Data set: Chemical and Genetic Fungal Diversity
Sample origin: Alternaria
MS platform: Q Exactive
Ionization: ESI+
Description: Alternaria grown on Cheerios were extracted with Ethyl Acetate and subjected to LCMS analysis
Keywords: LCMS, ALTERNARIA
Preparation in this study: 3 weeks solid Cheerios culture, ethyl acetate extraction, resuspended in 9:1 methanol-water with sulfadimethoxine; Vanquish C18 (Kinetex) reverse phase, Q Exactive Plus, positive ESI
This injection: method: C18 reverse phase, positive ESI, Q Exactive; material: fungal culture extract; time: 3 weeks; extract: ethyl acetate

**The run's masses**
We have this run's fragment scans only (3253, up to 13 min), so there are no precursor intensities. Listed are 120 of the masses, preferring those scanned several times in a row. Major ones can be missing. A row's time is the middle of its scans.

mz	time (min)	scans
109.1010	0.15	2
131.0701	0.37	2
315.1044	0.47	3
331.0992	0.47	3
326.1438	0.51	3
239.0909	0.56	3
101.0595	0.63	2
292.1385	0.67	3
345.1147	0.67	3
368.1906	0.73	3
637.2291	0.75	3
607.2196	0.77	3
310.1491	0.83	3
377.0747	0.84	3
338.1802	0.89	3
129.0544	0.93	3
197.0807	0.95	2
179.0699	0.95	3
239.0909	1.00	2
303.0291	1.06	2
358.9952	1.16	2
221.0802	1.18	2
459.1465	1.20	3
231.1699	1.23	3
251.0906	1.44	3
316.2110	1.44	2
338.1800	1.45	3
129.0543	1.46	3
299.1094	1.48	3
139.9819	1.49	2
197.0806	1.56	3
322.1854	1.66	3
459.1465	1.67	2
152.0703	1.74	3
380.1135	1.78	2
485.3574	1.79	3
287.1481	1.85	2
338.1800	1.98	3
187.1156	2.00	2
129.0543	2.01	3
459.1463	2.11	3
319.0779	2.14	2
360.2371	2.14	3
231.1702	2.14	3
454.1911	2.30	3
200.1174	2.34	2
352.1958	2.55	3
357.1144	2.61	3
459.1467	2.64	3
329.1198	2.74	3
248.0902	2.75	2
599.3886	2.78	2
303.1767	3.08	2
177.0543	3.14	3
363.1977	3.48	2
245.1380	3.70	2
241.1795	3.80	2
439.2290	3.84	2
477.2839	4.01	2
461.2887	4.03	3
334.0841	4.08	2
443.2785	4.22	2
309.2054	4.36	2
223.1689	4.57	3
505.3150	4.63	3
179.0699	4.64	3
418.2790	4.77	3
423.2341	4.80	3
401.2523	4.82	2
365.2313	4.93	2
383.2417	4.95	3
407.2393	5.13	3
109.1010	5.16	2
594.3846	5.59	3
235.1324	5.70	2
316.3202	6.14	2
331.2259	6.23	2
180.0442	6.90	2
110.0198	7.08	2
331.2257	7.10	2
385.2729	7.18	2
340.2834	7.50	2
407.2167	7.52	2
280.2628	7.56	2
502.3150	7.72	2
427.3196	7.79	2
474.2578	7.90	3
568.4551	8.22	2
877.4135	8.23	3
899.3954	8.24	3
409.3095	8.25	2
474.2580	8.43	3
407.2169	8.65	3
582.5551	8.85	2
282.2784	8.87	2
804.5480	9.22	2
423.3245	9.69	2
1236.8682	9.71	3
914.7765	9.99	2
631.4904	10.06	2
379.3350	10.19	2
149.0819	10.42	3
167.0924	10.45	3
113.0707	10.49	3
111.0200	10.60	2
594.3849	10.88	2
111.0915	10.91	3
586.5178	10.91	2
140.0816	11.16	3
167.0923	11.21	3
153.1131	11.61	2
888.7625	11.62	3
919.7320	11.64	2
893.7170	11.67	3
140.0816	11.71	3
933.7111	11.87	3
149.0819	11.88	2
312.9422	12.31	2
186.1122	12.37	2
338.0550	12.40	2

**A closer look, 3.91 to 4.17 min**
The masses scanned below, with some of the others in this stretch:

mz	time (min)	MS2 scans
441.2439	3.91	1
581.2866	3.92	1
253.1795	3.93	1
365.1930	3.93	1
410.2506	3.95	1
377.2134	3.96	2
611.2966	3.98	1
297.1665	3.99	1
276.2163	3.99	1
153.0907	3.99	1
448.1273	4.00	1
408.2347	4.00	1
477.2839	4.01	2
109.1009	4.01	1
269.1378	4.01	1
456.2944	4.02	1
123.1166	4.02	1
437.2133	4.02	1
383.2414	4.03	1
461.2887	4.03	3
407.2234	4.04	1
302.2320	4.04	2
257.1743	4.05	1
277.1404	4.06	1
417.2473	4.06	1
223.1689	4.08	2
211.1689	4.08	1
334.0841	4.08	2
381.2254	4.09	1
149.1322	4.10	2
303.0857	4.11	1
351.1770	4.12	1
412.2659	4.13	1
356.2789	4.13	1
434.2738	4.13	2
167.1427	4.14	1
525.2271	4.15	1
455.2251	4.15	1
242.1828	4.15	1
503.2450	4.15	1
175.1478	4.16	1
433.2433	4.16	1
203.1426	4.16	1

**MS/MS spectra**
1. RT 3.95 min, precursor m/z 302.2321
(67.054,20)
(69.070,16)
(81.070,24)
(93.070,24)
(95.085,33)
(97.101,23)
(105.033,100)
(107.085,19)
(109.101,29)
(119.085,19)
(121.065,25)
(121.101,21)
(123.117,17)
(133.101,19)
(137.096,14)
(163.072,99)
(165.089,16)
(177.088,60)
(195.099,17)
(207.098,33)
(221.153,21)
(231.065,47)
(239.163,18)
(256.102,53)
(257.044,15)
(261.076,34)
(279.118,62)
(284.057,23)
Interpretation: Tentative composition C16H32NO4+. (p = 0.66).
Peaks:
239.163 = C14H23O3+
221.153 = C14H21O2+
137.096 = C9H13O+
133.101 = C10H13+
123.117 = C9H15+
121.065 = C8H9O+
119.085 = C9H11+
109.101 = C8H13+
107.085 = C8H11+
105.033 = C7H5O+
97.101 = C7H13+
95.085 = C7H11+
93.070 = C7H9+
81.070 = C6H9+
69.070 = C5H9+
67.054 = C5H7+

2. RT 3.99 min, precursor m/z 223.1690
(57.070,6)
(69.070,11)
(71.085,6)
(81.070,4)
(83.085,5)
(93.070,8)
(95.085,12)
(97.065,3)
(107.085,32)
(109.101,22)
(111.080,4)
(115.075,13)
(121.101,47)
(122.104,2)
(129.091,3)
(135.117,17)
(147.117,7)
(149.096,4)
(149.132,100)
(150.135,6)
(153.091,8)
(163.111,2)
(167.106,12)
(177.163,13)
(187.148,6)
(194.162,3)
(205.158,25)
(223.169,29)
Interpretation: The ion is C14H23O2+. (p = 1.00).
Peaks:
223.169 = C14H23O2+ (precursor)
205.158 = C14H21O+ loss of H2O
187.148 = C14H19+ loss of 2 H2O
177.163 = C13H21+ loss of CH2O2
167.106 = C10H15O2+ loss of C4H8
153.091 = C9H13O2+ loss of C5H10
149.132 = C11H17+ loss of C3H6O2
149.096 = C10H13O+ loss of C4H10O
147.117 = C11H15+ loss of C3H8O2
135.117 = C10H15+ loss of C4H8O2
115.075 = C6H11O2+
111.080 = C7H11O+
109.101 = C8H13+
107.085 = C8H11+
95.085 = C7H11+
93.070 = C7H9+
83.085 = C6H11+
71.085 = C5H11+
69.070 = C5H9+
57.070 = C4H9+

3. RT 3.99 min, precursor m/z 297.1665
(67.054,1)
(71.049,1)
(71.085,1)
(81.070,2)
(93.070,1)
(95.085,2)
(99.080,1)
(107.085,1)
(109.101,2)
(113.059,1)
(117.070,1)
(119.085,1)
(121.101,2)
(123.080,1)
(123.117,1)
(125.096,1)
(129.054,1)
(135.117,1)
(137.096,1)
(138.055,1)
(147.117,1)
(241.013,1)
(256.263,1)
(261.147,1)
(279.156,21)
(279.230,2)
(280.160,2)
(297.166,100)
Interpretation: Likely formula C14H26O5 ([M+Na]+, ion C14H26NaO5+). (p = 0.72).
Peaks:
297.166 = C14H26NaO5+ (precursor)
279.156 = C14H24NaO4+ loss of H2O
137.096 = C9H13O+
125.096 = C8H13O+
119.085 = C9H11+
109.101 = C8H13+
107.085 = C8H11+
99.080 = C6H11O+
95.085 = C7H11+
93.070 = C7H9+
81.070 = C6H9+
71.085 = C5H11+
67.054 = C5H7+

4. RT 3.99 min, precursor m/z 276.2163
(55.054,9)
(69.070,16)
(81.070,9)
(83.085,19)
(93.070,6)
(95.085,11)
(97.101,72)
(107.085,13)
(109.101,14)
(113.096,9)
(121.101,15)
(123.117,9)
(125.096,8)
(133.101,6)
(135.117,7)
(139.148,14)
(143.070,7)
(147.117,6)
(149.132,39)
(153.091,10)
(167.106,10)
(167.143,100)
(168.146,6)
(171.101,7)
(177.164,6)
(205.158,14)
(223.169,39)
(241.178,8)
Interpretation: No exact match. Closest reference: 2-[(2R,5S)-5-[(2S)-2-hydroxybutyl]oxolan-2-yl]propanoic acid, CCC(O)CC1CCC(C(C)C(=O)O)O1 ([M+NH4]+ 234.1700), shifted by +42.0470 (+C3H6). Ion C14H30NO4+, neutral C14H26O4. Treat the relationship as a lead only.
Peaks:
223.169 = C14H23O2+ loss of 2 H2O + NH3
205.158 = C14H21O+
177.164 = C13H21+
167.143 = C11H19O+
149.132 = C11H17+
147.117 = C11H15+
143.070 = C7H11O3+
139.148 = C10H19+
135.117 = C10H15+
133.101 = C10H13+
125.096 = C8H13O+
123.117 = C9H15+
113.096 = C7H13O+
109.101 = C8H13+
107.085 = C8H11+
97.101 = C7H13+
95.085 = C7H11+
93.070 = C7H9+
83.085 = C6H11+
81.070 = C6H9+
69.070 = C5H9+
55.054 = C4H7+

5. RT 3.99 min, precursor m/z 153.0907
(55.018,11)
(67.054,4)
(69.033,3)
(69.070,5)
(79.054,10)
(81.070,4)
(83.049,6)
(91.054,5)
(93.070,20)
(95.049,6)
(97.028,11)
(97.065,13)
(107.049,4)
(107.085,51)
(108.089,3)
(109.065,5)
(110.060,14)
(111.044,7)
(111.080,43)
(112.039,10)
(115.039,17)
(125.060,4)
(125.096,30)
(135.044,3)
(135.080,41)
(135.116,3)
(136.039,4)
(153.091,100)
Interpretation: The ion is C9H13O2+. (p = 1.00).
Peaks:
153.091 = C9H13O2+ (precursor)
135.080 = C9H11O+ loss of H2O
125.096 = C8H13O+ loss of CO
125.060 = C7H9O2+ loss of C2H4
111.080 = C7H11O+ loss of C2H2O
111.044 = C6H7O2+ loss of C3H6
109.065 = C7H9O+ loss of C2H4O
107.085 = C8H11+ loss of CH2O2
107.049 = C7H7O+ loss of C2H6O
97.065 = C6H9O+ loss of C3H4O
97.028 = C5H5O2+ loss of C4H8
95.049 = C6H7O+ loss of C3H6O
93.070 = C7H9+ loss of C2H4O2
91.054 = C7H7+ loss of C2H6O2
83.049 = C5H7O+ loss of C4H6O
81.070 = C6H9+ loss of C3H4O2
79.054 = C6H7+ loss of C3H6O2
69.070 = C5H9+ loss of C4H4O2
69.033 = C4H5O+ loss of C5H8O
67.054 = C5H7+ loss of C4H6O2
55.018 = C3H3O+ loss of C6H10O

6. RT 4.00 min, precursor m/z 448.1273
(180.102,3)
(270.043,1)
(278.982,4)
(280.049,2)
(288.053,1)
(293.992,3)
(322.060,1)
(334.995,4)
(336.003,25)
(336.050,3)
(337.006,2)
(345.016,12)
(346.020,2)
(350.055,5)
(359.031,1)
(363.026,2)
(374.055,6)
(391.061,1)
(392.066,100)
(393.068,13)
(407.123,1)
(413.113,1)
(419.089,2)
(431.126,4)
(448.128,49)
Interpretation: Likely metal adduct ion. (p = 0.50)

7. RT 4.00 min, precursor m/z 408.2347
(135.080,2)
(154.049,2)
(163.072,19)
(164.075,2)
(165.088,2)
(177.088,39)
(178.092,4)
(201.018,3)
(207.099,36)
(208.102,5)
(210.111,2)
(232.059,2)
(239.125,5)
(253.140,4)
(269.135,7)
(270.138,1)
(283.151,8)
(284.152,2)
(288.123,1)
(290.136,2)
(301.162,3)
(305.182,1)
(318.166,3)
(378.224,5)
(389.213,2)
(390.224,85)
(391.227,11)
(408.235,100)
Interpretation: Tentative composition C20H35NNaO6+. (p = 0.59).
Peaks:
408.235 = C20H35NNaO6+ (precursor)
390.224 = C20H33NNaO5+ loss of H2O
378.224 = C19H33NNaO5+ loss of CH2O
283.151 = C13H24NaO5+
269.135 = C12H22NaO5+
253.140 = C12H22NaO4+
239.125 = C11H20NaO4+
207.099 = C10H16NaO3+
177.088 = C9H14NaO2+
163.072 = C8H12NaO2+

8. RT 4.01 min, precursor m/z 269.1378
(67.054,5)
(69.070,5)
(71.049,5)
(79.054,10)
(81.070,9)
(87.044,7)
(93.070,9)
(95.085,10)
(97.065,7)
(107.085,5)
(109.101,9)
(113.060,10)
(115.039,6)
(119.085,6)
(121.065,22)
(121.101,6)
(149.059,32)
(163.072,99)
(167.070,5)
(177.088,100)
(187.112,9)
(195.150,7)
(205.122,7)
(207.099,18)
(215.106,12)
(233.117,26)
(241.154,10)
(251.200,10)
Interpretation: Likely formula C14H20O5 ([M+H]+, ion C14H21O5+). Some main peaks are unassigned, so the spectrum may be mixed.

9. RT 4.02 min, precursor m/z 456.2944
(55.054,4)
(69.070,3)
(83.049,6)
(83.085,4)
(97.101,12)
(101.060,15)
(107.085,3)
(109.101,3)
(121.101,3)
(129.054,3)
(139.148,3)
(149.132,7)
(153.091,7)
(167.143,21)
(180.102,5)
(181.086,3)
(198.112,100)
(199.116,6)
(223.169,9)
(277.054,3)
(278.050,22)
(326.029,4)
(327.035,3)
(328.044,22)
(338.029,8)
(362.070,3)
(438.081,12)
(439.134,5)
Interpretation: The ion is C24H42NO7+. A better scan would help confirm this. (p = 0.92).
Peaks:
223.169 = C14H23O2+
198.112 = C10H16NO3+
180.102 = C10H14NO2+
167.143 = C11H19O+
153.091 = C9H13O2+
149.132 = C11H17+
101.060 = C5H9O2+
97.101 = C7H13+
83.085 = C6H11+
83.049 = C5H7O+

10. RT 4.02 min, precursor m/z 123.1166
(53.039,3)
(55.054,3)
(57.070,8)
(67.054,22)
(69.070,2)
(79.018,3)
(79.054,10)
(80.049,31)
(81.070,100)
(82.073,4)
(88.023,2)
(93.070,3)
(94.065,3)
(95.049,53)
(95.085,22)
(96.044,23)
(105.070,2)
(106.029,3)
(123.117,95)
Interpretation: The ion is C9H15+. (p = 1.00).
Peaks:
123.117 = C9H15+ (precursor)
95.085 = C7H11+ loss of C2H4
81.070 = C6H9+ loss of C3H6
79.054 = C6H7+ loss of C3H8
67.054 = C5H7+ loss of C4H8
57.070 = C4H9+ loss of C5H6

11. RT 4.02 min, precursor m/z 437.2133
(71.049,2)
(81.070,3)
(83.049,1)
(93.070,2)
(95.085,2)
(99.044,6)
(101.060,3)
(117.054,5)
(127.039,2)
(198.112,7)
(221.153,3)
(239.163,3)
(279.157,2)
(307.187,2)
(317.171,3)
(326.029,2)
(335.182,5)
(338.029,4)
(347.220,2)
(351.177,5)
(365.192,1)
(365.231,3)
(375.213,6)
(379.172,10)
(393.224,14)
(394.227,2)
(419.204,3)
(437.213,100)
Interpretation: Tentative composition C21H34NaO8+. (p = 0.88).
Peaks:
437.213 = C21H34NaO8+ (precursor)
419.204 = C21H32NaO7+ loss of H2O
393.224 = C20H34NaO6+ loss of CO2
379.172 = C18H28NaO7+ loss of C3H6O
375.213 = C20H32NaO5+ loss of CH2O3
365.192 = C18H30NaO6+ loss of C3H4O2
351.177 = C17H28NaO6+ loss of C4H6O2
335.182 = C17H28NaO5+
317.171 = C17H26NaO4+
307.187 = C16H28NaO4+
279.157 = C14H24NaO4+
239.163 = C14H23O3+
221.153 = C14H21O2+
127.039 = C6H7O3+
117.054 = C5H9O3+
101.060 = C5H9O2+
99.044 = C5H7O2+
95.085 = C7H11+
93.070 = C7H9+
83.049 = C5H7O+
81.070 = C6H9+
71.049 = C4H7O+

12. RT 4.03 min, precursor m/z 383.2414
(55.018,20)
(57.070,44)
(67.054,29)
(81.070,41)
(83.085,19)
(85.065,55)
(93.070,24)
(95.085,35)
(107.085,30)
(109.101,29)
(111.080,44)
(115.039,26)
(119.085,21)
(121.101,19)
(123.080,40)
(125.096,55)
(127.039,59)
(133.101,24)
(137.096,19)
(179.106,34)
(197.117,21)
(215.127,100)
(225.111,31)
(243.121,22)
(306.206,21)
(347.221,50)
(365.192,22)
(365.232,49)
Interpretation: The ion is C21H35O6+. (p = 0.94).
Peaks:
365.232 = C21H33O5+ loss of H2O
347.221 = C21H31O4+ loss of 2 H2O
243.121 = C12H19O5+
225.111 = C12H17O4+
215.127 = C11H19O4+
197.117 = C11H17O3+
179.106 = C11H15O2+
137.096 = C9H13O+
133.101 = C10H13+
127.039 = C6H7O3+
125.096 = C8H13O+
123.080 = C8H11O+
119.085 = C9H11+
115.039 = C5H7O3+
111.080 = C7H11O+
109.101 = C8H13+
107.085 = C8H11+
95.085 = C7H11+
93.070 = C7H9+
85.065 = C5H9O+
83.085 = C6H11+
81.070 = C6H9+
67.054 = C5H7+
57.070 = C4H9+
55.018 = C3H3O+

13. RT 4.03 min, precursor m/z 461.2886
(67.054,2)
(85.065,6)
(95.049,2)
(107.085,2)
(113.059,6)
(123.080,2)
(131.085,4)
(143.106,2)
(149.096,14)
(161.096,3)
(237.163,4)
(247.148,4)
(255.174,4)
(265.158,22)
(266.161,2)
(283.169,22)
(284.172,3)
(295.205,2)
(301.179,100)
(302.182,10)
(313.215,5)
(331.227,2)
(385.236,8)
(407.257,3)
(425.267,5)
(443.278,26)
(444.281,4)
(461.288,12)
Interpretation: Likely formula C27H40O6 ([M+H]+, ion C27H41O6+). (p = 0.74). Likely class: Steroids and steroid derivatives.
Peaks:
461.288 = C27H41O6+ (precursor)
443.278 = C27H39O5+ loss of H2O
425.267 = C27H37O4+ loss of 2 H2O
385.236 = C24H33O4+ loss of C3H8O2
313.215 = C21H29O2+
301.179 = C19H25O3+
283.169 = C19H23O2+
255.174 = C18H23O+
237.163 = C18H21+
149.096 = C10H13O+
131.085 = C10H11+
113.059 = C6H9O2+
85.065 = C5H9O+

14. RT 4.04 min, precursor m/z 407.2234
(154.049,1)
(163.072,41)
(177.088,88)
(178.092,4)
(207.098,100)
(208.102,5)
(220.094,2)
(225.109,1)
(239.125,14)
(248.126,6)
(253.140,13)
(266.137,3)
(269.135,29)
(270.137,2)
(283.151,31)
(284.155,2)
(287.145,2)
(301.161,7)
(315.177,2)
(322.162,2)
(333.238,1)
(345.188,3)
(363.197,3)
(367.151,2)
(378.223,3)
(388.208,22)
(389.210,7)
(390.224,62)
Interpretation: Likely formula C15H30N6O7 ([M+H]+, ion C15H31N6O7+). (p = 0.74).
Peaks:
301.161 = C11H21N6O4+
207.098 = C8H11N6O+
177.088 = C7H9N6+
163.072 = C6H7N6+
Possible structures for C15H30N6O7 [M+H]+ (probability):
0.49 COCOCN(COC)c1nc(N(CO)COC)nc(N(COC)COC)n1
0.51 none of these

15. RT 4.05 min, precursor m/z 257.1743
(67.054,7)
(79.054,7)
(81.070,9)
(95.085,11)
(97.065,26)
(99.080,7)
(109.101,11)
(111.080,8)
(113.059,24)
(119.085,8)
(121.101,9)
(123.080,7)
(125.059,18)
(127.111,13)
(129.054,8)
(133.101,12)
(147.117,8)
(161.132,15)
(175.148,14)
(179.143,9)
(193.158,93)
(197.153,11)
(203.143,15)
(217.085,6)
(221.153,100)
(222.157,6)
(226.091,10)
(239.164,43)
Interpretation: The ion is C14H25O4+. (p = 1.00).
Peaks:
239.164 = C14H23O3+ loss of H2O
221.153 = C14H21O2+ loss of 2 H2O
203.143 = C14H19O+ loss of 3 H2O
197.153 = C12H21O2+ loss of C2H4O2
193.158 = C13H21O+ loss of CH2O2 + H2O
179.143 = C12H19O+ loss of C2H6O3
175.148 = C13H19+
161.132 = C12H17+
147.117 = C11H15+
133.101 = C10H13+
129.054 = C6H9O3+
127.111 = C8H15O+
125.059 = C7H9O2+
123.080 = C8H11O+
119.085 = C9H11+
113.059 = C6H9O2+
111.080 = C7H11O+
109.101 = C8H13+
99.080 = C6H11O+
97.065 = C6H9O+
95.085 = C7H11+
81.070 = C6H9+
79.054 = C6H7+
67.054 = C5H7+

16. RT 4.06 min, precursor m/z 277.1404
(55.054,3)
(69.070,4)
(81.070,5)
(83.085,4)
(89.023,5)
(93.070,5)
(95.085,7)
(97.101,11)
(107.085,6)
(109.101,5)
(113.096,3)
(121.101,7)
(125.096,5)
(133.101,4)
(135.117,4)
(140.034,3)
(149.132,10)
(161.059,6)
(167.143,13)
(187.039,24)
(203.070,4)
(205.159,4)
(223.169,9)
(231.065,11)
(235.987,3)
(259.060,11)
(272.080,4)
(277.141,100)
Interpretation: The ion is C14H22NaO4+. This ion alone may not settle the call. (p = 0.96).
Peaks:
277.141 = C14H22NaO4+ (precursor)
167.143 = C11H19O+
149.132 = C11H17+
135.117 = C10H15+
133.101 = C10H13+
125.096 = C8H13O+
113.096 = C7H13O+
109.101 = C8H13+
107.085 = C8H11+
97.101 = C7H13+
95.085 = C7H11+
93.070 = C7H9+
89.023 = C3H5O3+
83.085 = C6H11+
81.070 = C6H9+
69.070 = C5H9+
55.054 = C4H7+

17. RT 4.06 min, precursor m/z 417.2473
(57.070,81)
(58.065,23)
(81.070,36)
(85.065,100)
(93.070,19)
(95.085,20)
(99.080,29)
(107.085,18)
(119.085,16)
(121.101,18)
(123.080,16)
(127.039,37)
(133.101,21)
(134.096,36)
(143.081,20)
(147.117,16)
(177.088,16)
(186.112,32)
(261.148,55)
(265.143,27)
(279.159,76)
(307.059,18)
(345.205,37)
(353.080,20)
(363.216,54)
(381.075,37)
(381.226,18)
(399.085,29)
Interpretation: Tentative composition C21H37O8+. (p = 0.89).
Peaks:
381.226 = C21H33O6+ loss of 2 H2O
363.216 = C21H31O5+ loss of 3 H2O
345.205 = C21H29O4+
147.117 = C11H15+
133.101 = C10H13+
127.039 = C6H7O3+
123.080 = C8H11O+
119.085 = C9H11+
107.085 = C8H11+
99.080 = C6H11O+
95.085 = C7H11+
93.070 = C7H9+
85.065 = C5H9O+
81.070 = C6H9+
57.070 = C4H9+

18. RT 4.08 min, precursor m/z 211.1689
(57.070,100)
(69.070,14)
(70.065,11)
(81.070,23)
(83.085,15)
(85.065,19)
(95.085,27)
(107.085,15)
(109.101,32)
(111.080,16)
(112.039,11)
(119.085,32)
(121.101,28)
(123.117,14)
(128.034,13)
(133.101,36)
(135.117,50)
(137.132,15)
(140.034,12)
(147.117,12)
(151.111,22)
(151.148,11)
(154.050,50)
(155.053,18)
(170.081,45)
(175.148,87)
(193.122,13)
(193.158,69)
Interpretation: Losses from the precursor: H2O to 193.158, 2 H2O to 175.148, C2H4O2 to 151.148. By mass alone: 151.148 C11H19+, 151.111 C10H15O+, 137.132 C10H17+, 135.117 C10H15+, 123.117 C9H15+, 111.080 C7H11O+, 109.101 C8H13+, 107.085 C8H11+, 95.085 C7H11+, 85.065 C5H9O+, 83.085 C6H11+, 81.070 C6H9+, 69.070 C5H9+, 57.070 C4H9+. No formula scored well. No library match.

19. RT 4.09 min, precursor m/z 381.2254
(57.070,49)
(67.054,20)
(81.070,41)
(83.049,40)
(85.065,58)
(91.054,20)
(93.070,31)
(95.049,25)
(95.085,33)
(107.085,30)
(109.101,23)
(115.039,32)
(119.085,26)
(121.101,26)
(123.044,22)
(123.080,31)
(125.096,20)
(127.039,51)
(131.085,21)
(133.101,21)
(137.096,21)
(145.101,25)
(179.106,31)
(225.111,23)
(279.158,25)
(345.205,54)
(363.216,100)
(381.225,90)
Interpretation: Tentative composition C21H33O6+. A better scan would help confirm this. (p = 0.86).
Peaks:
381.225 = C21H33O6+ (precursor)
363.216 = C21H31O5+ loss of H2O
345.205 = C21H29O4+ loss of 2 H2O
279.158 = C16H23O4+
225.111 = C12H17O4+
179.106 = C11H15O2+
145.101 = C11H13+
137.096 = C9H13O+
133.101 = C10H13+
131.085 = C10H11+
127.039 = C6H7O3+
125.096 = C8H13O+
123.080 = C8H11O+
123.044 = C7H7O2+
119.085 = C9H11+
115.039 = C5H7O3+
109.101 = C8H13+
107.085 = C8H11+
95.085 = C7H11+
95.049 = C6H7O+
93.070 = C7H9+
91.054 = C7H7+
85.065 = C5H9O+
83.049 = C5H7O+
81.070 = C6H9+
67.054 = C5H7+
57.070 = C4H9+

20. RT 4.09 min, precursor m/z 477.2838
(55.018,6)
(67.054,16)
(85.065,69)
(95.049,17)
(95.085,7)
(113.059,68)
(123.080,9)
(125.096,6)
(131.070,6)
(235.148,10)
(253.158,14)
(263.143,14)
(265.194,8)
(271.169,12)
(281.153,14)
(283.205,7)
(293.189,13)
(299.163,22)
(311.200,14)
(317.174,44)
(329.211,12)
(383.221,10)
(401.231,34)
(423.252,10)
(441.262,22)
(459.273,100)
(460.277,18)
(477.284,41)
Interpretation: The ion is C27H41O7+. (p = 0.99).
Peaks:
477.284 = C27H41O7+ (precursor)
459.273 = C27H39O6+ loss of H2O
441.262 = C27H37O5+ loss of 2 H2O
423.252 = C27H35O4+ loss of 3 H2O
401.231 = C24H33O5+ loss of C3H8O2
383.221 = C24H31O4+
329.211 = C21H29O3+
317.174 = C19H25O4+
311.200 = C21H27O2+
299.163 = C19H23O3+
283.205 = C20H27O+
271.169 = C18H23O2+
265.194 = C20H25+
253.158 = C18H21O+
235.148 = C18H19+
131.070 = C6H11O3+
125.096 = C8H13O+
123.080 = C8H11O+
113.059 = C6H9O2+
95.085 = C7H11+
95.049 = C6H7O+
85.065 = C5H9O+
67.054 = C5H7+
55.018 = C3H3O+

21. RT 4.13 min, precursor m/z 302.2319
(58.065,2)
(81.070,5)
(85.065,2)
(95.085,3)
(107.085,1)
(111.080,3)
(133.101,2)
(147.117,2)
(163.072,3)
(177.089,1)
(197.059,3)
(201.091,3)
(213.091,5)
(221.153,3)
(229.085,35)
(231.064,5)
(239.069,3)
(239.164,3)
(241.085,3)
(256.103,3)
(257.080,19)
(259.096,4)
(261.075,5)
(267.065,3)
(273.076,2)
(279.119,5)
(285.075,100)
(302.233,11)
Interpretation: Tentative composition C16H32NO4+. A better scan would help confirm this. Some main peaks are unassigned, so the spectrum may be mixed.

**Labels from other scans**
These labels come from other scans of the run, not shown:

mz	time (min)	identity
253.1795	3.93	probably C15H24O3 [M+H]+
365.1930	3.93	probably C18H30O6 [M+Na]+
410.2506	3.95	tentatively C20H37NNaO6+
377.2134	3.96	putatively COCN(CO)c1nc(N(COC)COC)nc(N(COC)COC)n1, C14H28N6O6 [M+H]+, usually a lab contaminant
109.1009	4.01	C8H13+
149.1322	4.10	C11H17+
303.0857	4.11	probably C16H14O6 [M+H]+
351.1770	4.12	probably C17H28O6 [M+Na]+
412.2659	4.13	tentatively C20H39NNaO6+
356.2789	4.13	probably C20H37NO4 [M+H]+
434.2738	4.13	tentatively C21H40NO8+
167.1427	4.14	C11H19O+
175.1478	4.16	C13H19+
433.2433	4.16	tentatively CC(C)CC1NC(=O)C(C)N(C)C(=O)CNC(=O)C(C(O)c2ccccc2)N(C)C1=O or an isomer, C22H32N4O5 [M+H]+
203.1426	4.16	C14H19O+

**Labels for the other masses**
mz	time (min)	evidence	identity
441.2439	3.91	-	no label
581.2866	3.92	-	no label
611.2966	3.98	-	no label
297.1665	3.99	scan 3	probably C14H26O5 [M+Na]+
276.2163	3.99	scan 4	probably C14H26O4 [M+NH4]+
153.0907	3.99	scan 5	C9H13O2+
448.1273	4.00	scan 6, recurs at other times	probably a metal adduct ion (perhaps background, or a peak's tail)
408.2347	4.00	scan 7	tentatively C20H35NNaO6+
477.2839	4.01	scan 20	C27H41O7+
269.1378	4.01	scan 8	probably C14H20O5 [M+H]+ (the spectrum may be mixed)
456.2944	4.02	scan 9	probably C24H42NO7+
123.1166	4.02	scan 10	C9H15+
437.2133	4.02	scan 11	tentatively C21H34NaO8+
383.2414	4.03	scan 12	C21H35O6+
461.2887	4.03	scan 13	probably C27H40O6 [M+H]+
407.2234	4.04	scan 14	probably C15H30N6O7 [M+H]+
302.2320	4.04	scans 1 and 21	tentatively C16H32NO4+
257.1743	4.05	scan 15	C14H25O4+
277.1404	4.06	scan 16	probably C14H22NaO4+
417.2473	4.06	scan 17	tentatively C21H37O8+
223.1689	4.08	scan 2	C14H23O2+
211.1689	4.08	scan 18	no label
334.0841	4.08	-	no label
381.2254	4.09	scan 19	tentatively C21H33O6+
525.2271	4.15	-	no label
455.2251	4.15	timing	probably [M+Na]+ of the molecule that gives 433.2433 (C22H32N4O5)
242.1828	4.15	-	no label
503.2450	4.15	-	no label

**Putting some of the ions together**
- At 4.16 min, 2 masses probably come from one molecule, tentatively CC(C)CC1NC(=O)C(C)N(C)C(=O)CNC(=O)C(C(O)c2ccccc2)N(C)C1=O or an isomer (C22H32N4O5): 433.2433 [M+H]+ and 455.2251 [M+Na]+.